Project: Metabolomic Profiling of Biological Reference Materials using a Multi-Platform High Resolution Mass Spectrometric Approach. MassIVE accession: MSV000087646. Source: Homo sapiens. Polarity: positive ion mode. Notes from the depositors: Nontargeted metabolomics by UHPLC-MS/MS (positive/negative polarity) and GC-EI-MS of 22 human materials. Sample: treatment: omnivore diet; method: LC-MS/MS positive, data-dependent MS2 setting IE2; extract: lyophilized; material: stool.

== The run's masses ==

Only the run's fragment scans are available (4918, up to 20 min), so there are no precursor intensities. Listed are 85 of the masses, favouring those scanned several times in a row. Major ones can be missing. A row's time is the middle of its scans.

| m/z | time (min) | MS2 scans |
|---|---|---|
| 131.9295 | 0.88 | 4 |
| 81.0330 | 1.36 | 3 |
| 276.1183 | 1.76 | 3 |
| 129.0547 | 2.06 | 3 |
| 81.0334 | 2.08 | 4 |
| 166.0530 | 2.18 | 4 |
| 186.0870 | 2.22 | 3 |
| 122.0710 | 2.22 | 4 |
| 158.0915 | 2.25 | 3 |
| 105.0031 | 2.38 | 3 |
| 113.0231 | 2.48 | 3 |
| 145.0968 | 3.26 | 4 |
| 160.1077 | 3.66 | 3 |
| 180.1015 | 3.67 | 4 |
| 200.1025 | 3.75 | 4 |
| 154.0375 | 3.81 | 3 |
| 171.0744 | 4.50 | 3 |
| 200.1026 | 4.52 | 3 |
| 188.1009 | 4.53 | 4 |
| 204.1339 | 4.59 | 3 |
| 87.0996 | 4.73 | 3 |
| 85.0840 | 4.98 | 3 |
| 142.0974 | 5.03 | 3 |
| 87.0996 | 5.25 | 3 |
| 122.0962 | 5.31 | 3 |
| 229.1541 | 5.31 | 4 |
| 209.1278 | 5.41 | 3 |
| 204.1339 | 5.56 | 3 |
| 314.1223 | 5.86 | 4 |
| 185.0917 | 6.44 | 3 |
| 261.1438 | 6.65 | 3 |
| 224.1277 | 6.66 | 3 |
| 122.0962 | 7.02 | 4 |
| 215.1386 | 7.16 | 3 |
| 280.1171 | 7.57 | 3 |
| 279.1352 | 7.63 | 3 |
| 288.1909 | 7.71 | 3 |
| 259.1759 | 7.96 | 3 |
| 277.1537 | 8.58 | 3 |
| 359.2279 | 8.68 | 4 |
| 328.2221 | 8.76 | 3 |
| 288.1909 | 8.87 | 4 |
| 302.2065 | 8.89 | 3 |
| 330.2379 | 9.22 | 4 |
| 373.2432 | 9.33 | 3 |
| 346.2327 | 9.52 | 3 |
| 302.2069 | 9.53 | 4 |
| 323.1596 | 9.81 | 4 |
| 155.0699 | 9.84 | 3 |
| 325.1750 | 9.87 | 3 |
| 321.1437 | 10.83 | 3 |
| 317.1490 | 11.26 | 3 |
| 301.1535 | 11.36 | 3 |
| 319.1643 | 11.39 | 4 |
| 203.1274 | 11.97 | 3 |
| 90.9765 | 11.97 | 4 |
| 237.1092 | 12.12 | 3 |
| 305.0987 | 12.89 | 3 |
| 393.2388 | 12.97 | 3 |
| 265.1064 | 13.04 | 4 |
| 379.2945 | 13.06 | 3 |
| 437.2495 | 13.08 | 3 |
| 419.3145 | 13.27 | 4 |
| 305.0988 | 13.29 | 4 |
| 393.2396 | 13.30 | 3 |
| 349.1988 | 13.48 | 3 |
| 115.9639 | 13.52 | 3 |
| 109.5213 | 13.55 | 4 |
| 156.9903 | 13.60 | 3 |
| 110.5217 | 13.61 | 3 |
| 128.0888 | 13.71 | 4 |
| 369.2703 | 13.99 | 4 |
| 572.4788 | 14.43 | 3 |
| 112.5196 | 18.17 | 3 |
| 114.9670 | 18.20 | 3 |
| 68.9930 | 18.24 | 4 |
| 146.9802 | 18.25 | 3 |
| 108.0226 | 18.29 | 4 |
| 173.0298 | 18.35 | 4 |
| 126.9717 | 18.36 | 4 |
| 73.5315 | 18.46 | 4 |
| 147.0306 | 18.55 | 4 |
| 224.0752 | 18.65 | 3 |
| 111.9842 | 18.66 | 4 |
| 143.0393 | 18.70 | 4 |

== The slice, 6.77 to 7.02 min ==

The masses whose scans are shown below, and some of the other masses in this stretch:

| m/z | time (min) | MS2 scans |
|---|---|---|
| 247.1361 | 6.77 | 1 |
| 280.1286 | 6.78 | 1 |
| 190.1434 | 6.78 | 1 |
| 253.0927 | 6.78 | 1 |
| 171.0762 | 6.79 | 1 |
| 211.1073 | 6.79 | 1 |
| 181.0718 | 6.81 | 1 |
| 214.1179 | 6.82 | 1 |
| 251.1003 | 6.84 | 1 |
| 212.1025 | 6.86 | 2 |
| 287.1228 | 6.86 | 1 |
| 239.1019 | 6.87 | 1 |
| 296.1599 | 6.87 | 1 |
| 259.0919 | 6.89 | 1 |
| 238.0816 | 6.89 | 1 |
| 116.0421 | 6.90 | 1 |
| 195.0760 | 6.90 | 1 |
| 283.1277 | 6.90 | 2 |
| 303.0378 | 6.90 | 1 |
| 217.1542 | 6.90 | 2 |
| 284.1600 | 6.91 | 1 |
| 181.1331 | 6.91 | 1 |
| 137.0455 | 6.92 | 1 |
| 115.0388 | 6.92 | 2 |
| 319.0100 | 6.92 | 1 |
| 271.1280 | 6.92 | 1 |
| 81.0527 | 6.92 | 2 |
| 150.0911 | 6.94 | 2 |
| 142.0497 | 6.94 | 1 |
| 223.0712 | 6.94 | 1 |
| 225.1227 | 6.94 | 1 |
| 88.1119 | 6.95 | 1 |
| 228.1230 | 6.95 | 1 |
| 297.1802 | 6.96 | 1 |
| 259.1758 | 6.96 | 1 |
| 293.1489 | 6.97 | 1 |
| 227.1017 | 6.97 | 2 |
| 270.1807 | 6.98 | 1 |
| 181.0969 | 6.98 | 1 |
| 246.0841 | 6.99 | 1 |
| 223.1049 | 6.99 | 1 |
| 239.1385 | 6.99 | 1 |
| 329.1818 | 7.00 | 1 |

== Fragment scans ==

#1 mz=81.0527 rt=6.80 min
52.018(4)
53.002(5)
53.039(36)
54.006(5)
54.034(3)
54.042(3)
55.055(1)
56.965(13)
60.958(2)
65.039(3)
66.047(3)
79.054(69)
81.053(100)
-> Unassigned.

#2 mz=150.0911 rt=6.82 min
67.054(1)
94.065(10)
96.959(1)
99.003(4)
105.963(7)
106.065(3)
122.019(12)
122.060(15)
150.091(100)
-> Best ion formula, uncertain: C9H12NO+.
Annotated peaks: 67.054 C5H7+ (loss of C4H5NO); 94.065 C6H8N+ (loss of C3H4O); 106.065 C7H8N+ (loss of C2H4O); 122.060 C7H8NO+ (loss of C2H4); 150.091 C9H12NO+ precursor

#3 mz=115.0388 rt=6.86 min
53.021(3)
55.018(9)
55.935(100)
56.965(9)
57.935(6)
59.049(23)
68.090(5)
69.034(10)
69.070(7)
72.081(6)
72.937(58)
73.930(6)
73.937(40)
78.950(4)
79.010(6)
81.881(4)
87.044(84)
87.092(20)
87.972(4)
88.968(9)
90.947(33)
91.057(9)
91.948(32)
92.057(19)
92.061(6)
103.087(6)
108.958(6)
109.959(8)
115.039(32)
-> The ion is C5H7O3+. A better scan would help confirm this. Much of the strong signal is not assigned to this ion.

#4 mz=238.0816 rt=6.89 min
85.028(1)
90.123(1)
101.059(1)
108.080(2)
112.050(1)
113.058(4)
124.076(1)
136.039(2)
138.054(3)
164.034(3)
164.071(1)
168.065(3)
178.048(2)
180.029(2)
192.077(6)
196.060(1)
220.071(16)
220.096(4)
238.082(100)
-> Ion C10H12N3O4+, likely [M+H]+ of C10H11N3O4; structure open. Likely class: Carboxylic acids and derivatives.
Annotated peaks: 85.028 C4H5O2+; 101.059 C5H9O2+; 108.080 C7H10N+; 112.050 C4H6N3O+; 124.076 C7H10NO+; 136.039 C7H6NO2+; 138.054 C7H8NO2+; 164.034 C8H6NO3+ (loss of C2H6N2O); 164.071 C9H10NO2+ (loss of CH2N2O2); 168.065 C8H10NO3+ (loss of C2H2N2O); 180.029 C8H6NO4+ (loss of C2H6N2); 192.077 C9H10N3O2+ (loss of CH2O2); 196.060 C9H10NO4+ (loss of CH2N2); 220.071 C10H10N3O3+ (loss of H2O); 238.082 C10H12N3O4+ precursor

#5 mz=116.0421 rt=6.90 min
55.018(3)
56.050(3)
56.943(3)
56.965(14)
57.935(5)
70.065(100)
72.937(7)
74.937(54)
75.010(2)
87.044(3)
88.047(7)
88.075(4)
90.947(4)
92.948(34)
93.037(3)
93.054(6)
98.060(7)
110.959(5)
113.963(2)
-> Low-mass fragments fit 93.054 C3H9O3+, 70.065 C4H8N+.

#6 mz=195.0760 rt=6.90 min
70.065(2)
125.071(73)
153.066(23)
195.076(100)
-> The ion is C9H11N2O3+.
Annotated peaks: 125.071 C6H9N2O+ (loss of C3H2O2); 153.066 C7H9N2O2+ (loss of C2H2O); 195.076 C9H11N2O3+ precursor

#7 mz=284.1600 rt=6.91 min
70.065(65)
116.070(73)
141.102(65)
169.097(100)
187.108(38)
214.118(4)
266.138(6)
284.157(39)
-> Likely Pro-Ala-Pro, CC(NC(=O)C1CCCN1)C(=O)N1CCCC1C(=O)O or a close isomer (C13H21N3O4, [M+H]+).
Annotated peaks: 70.065 C4H8N+; 116.070 C5H10NO2+; 141.102 C7H13N2O+; 169.097 C8H13N2O2+; 187.108 C8H15N2O3+ (loss of C5H7NO); 284.157 C13H22N3O4+ precursor

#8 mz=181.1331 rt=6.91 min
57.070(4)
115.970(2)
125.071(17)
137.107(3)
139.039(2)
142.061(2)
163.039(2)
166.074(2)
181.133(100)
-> Ion C10H17N2O+, likely [M+H]+ of C10H16N2O; structure open.
Annotated peaks: 57.070 C4H9+; 125.071 C6H9N2O+ (loss of C4H8); 137.107 C8H13N2+ (loss of C2H4O); 181.133 C10H17N2O+ precursor
Ranked candidates for C10H16N2O [M+H]+: 14% 1-tert-butyl-3,5-dimethylpyrazole-4-carbaldehyde, Cc1nn(C(C)(C)C)c(C)c1C=O; 86% something else

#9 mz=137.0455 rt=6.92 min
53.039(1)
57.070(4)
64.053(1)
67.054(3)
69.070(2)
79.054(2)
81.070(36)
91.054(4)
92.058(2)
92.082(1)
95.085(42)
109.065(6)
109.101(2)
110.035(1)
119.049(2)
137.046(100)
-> Ion C5H5N4O+, likely [M+H]+ of C5H4N4O; structure open.

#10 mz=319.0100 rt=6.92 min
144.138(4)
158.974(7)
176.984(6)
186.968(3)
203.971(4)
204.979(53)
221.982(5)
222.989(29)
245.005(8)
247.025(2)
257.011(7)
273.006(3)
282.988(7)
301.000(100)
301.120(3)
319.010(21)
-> Reads as iron adduct ion (FeC10H15O8+).

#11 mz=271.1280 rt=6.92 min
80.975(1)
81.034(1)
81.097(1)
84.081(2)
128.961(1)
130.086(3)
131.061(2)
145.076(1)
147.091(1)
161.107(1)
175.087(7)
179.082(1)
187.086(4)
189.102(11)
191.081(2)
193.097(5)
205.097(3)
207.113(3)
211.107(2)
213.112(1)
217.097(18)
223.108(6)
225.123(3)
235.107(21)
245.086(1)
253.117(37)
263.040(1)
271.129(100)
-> Ion C12H19N2O5+, likely [M+H]+ of C12H18N2O5; structure open. Likely class: Diazines.
Annotated peaks: 84.081 C5H10N+; 130.086 C6H12NO2+; 131.061 C8H7N2+; 175.087 C10H11N2O+; 187.086 C11H11N2O+; 189.102 C11H13N2O+; 191.081 C10H11N2O2+; 193.097 C10H13N2O2+ (loss of C2H6O3); 205.097 C11H13N2O2+; 207.113 C11H15N2O2+ (loss of CH2O2 + H2O); 211.107 C10H15N2O3+ (loss of C2H4O2); 217.097 C12H13N2O2+ (loss of 3 H2O); 223.108 C11H15N2O3+ (loss of CH4O2); 225.123 C11H17N2O3+ (loss of CH2O2); 235.107 C12H15N2O3+ (loss of 2 H2O); 253.117 C12H17N2O4+ (loss of H2O); 271.129 C12H19N2O5+ precursor
Ranked candidates for C12H18N2O5 [M+H]+: 27% OCC(O)C=Cc1cnc(CC(O)C(O)CO)cn1; 73% something else

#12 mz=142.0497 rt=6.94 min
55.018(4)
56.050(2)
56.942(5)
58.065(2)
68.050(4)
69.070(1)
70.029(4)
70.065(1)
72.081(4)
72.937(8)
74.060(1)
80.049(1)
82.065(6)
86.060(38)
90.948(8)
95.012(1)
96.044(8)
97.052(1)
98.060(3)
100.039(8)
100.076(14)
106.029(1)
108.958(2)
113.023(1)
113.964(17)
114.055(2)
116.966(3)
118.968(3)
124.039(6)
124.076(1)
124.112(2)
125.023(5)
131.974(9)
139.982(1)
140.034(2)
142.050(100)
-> Best ion formula, uncertain: C6H8NO3+.
Annotated peaks: 55.018 C3H3O+ (loss of C3H5NO2); 56.050 C3H6N+ (loss of C3H2O3); 58.065 C3H8N+ (loss of C3O3); 68.050 C4H6N+ (loss of C2H2O3); 70.029 C3H4NO+ (loss of C3H4O2); 86.060 C4H8NO+ (loss of C2O2); 96.044 C5H6NO+ (loss of CH2O2); 98.060 C5H8NO+ (loss of CO2); 100.039 C4H6NO2+ (loss of C2H2O); 114.055 C5H8NO2+ (loss of CO); 124.039 C6H6NO2+ (loss of H2O); 125.023 C6H5O3+ (loss of NH3); 142.050 C6H8NO3+ precursor

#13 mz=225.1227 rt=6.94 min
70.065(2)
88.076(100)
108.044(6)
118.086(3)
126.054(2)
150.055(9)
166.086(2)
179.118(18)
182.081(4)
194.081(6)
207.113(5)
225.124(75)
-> Ion C11H17N2O3+, likely [M+H]+ of C11H16N2O3; structure open.
Annotated peaks: 88.076 C4H10NO+; 108.044 C6H6NO+; 150.055 C8H8NO2+ (loss of C3H9NO); 179.118 C10H15N2O+ (loss of CH2O2); 182.081 C9H12NO3+ (loss of C2H5N); 194.081 C10H12NO3+ (loss of CH5N); 207.113 C11H15N2O2+ (loss of H2O); 225.124 C11H17N2O3+ precursor

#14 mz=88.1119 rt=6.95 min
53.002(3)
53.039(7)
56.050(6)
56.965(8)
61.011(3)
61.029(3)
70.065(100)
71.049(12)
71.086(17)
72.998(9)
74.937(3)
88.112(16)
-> The ion is C5H14N+.

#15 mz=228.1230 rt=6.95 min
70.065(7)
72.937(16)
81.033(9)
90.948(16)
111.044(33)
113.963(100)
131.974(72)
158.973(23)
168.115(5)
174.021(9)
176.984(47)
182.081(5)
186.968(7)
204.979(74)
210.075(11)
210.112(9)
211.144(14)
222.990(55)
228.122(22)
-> Best ion formula, uncertain: C11H18NO4+. A better scan would help confirm this.

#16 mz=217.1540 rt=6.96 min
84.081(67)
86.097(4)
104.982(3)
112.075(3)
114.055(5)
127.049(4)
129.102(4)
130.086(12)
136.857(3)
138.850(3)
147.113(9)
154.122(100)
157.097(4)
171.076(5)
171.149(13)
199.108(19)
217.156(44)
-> Ion C10H21N2O3+, likely [M+H]+ of C10H20N2O3; structure open.
Annotated peaks: 84.081 C5H10N+; 114.055 C5H8NO2+; 129.102 C6H13N2O+ (loss of C4H8O2); 130.086 C6H12NO2+ (loss of C4H9NO); 147.113 C6H15N2O2+ (loss of C4H6O); 154.122 C9H16NO+ (loss of CH5NO2); 171.149 C9H19N2O+ (loss of CH2O2); 217.156 C10H21N2O3+ precursor

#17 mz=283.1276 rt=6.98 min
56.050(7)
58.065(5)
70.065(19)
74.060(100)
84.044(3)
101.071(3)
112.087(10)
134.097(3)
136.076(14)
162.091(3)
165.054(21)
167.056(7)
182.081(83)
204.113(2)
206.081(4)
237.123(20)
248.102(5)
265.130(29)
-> Likely Thr-Tyr, CC(O)C(N)C(=O)NC(Cc1ccc(O)cc1)C(=O)O or a close isomer (C13H18N2O5, [M+H]+). Likely class: Carboxylic acids and derivatives.
Annotated peaks: 56.050 C3H6N+; 58.065 C3H8N+; 70.065 C4H8N+; 74.060 C3H8NO+; 136.076 C8H10NO+; 165.054 C9H9O3+; 182.081 C9H12NO3+; 237.123 C12H17N2O3+ (loss of CH2O2)

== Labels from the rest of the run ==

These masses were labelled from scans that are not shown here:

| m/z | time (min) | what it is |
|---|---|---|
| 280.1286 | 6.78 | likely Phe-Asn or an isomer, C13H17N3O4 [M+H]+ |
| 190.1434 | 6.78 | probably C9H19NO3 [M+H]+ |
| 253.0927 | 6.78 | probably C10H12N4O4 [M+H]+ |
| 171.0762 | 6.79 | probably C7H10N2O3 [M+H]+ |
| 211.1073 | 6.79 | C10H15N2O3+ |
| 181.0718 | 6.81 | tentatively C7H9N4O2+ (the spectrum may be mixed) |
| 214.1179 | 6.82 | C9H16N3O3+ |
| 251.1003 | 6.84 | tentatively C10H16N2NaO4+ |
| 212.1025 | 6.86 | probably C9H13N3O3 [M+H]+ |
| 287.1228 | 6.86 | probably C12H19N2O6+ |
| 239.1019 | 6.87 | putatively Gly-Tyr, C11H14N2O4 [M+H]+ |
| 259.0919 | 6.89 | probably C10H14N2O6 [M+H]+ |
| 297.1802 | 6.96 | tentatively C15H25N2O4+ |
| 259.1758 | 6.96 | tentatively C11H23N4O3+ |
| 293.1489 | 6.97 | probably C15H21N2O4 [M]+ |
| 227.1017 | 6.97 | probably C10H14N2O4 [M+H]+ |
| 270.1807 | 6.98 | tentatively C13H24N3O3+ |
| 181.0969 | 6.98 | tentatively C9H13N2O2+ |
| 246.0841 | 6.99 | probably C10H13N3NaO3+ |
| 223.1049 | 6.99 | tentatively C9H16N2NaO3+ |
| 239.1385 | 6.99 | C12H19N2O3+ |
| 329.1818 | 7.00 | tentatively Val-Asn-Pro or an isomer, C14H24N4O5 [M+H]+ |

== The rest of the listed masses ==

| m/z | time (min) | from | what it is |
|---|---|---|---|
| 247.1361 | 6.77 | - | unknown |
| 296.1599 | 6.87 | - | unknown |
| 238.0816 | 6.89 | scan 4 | probably C10H11N3O4 [M+H]+ |
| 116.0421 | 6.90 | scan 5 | unknown |
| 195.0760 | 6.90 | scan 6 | C9H11N2O3+ |
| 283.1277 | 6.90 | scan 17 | likely Thr-Tyr or an isomer, C13H18N2O5 [M+H]+ |
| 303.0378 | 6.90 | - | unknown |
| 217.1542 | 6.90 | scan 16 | probably C10H20N2O3 [M+H]+ |
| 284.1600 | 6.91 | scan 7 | likely Pro-Ala-Pro or an isomer, C13H21N3O4 [M+H]+ |
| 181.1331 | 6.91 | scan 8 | probably C10H16N2O [M+H]+ |
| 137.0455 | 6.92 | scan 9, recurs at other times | probably C5H4N4O [M+H]+ (perhaps background, or a peak's tail) |
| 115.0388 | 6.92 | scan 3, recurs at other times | probably C5H7O3+ (the spectrum may be mixed) (perhaps background, or a peak's tail) |
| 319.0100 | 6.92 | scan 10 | probably an iron adduct ion |
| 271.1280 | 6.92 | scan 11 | probably C12H18N2O5 [M+H]+ |
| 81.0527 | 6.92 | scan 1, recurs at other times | unknown (perhaps background, or a peak's tail) |
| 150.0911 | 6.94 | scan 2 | tentatively C9H12NO+ |
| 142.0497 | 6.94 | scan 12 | tentatively C6H8NO3+ |
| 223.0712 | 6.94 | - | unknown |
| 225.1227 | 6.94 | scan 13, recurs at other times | probably C11H16N2O3 [M+H]+ (perhaps background, or a peak's tail) |
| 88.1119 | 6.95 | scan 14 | probably C5H14N+ |
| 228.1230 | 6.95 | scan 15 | tentatively C11H18NO4+ |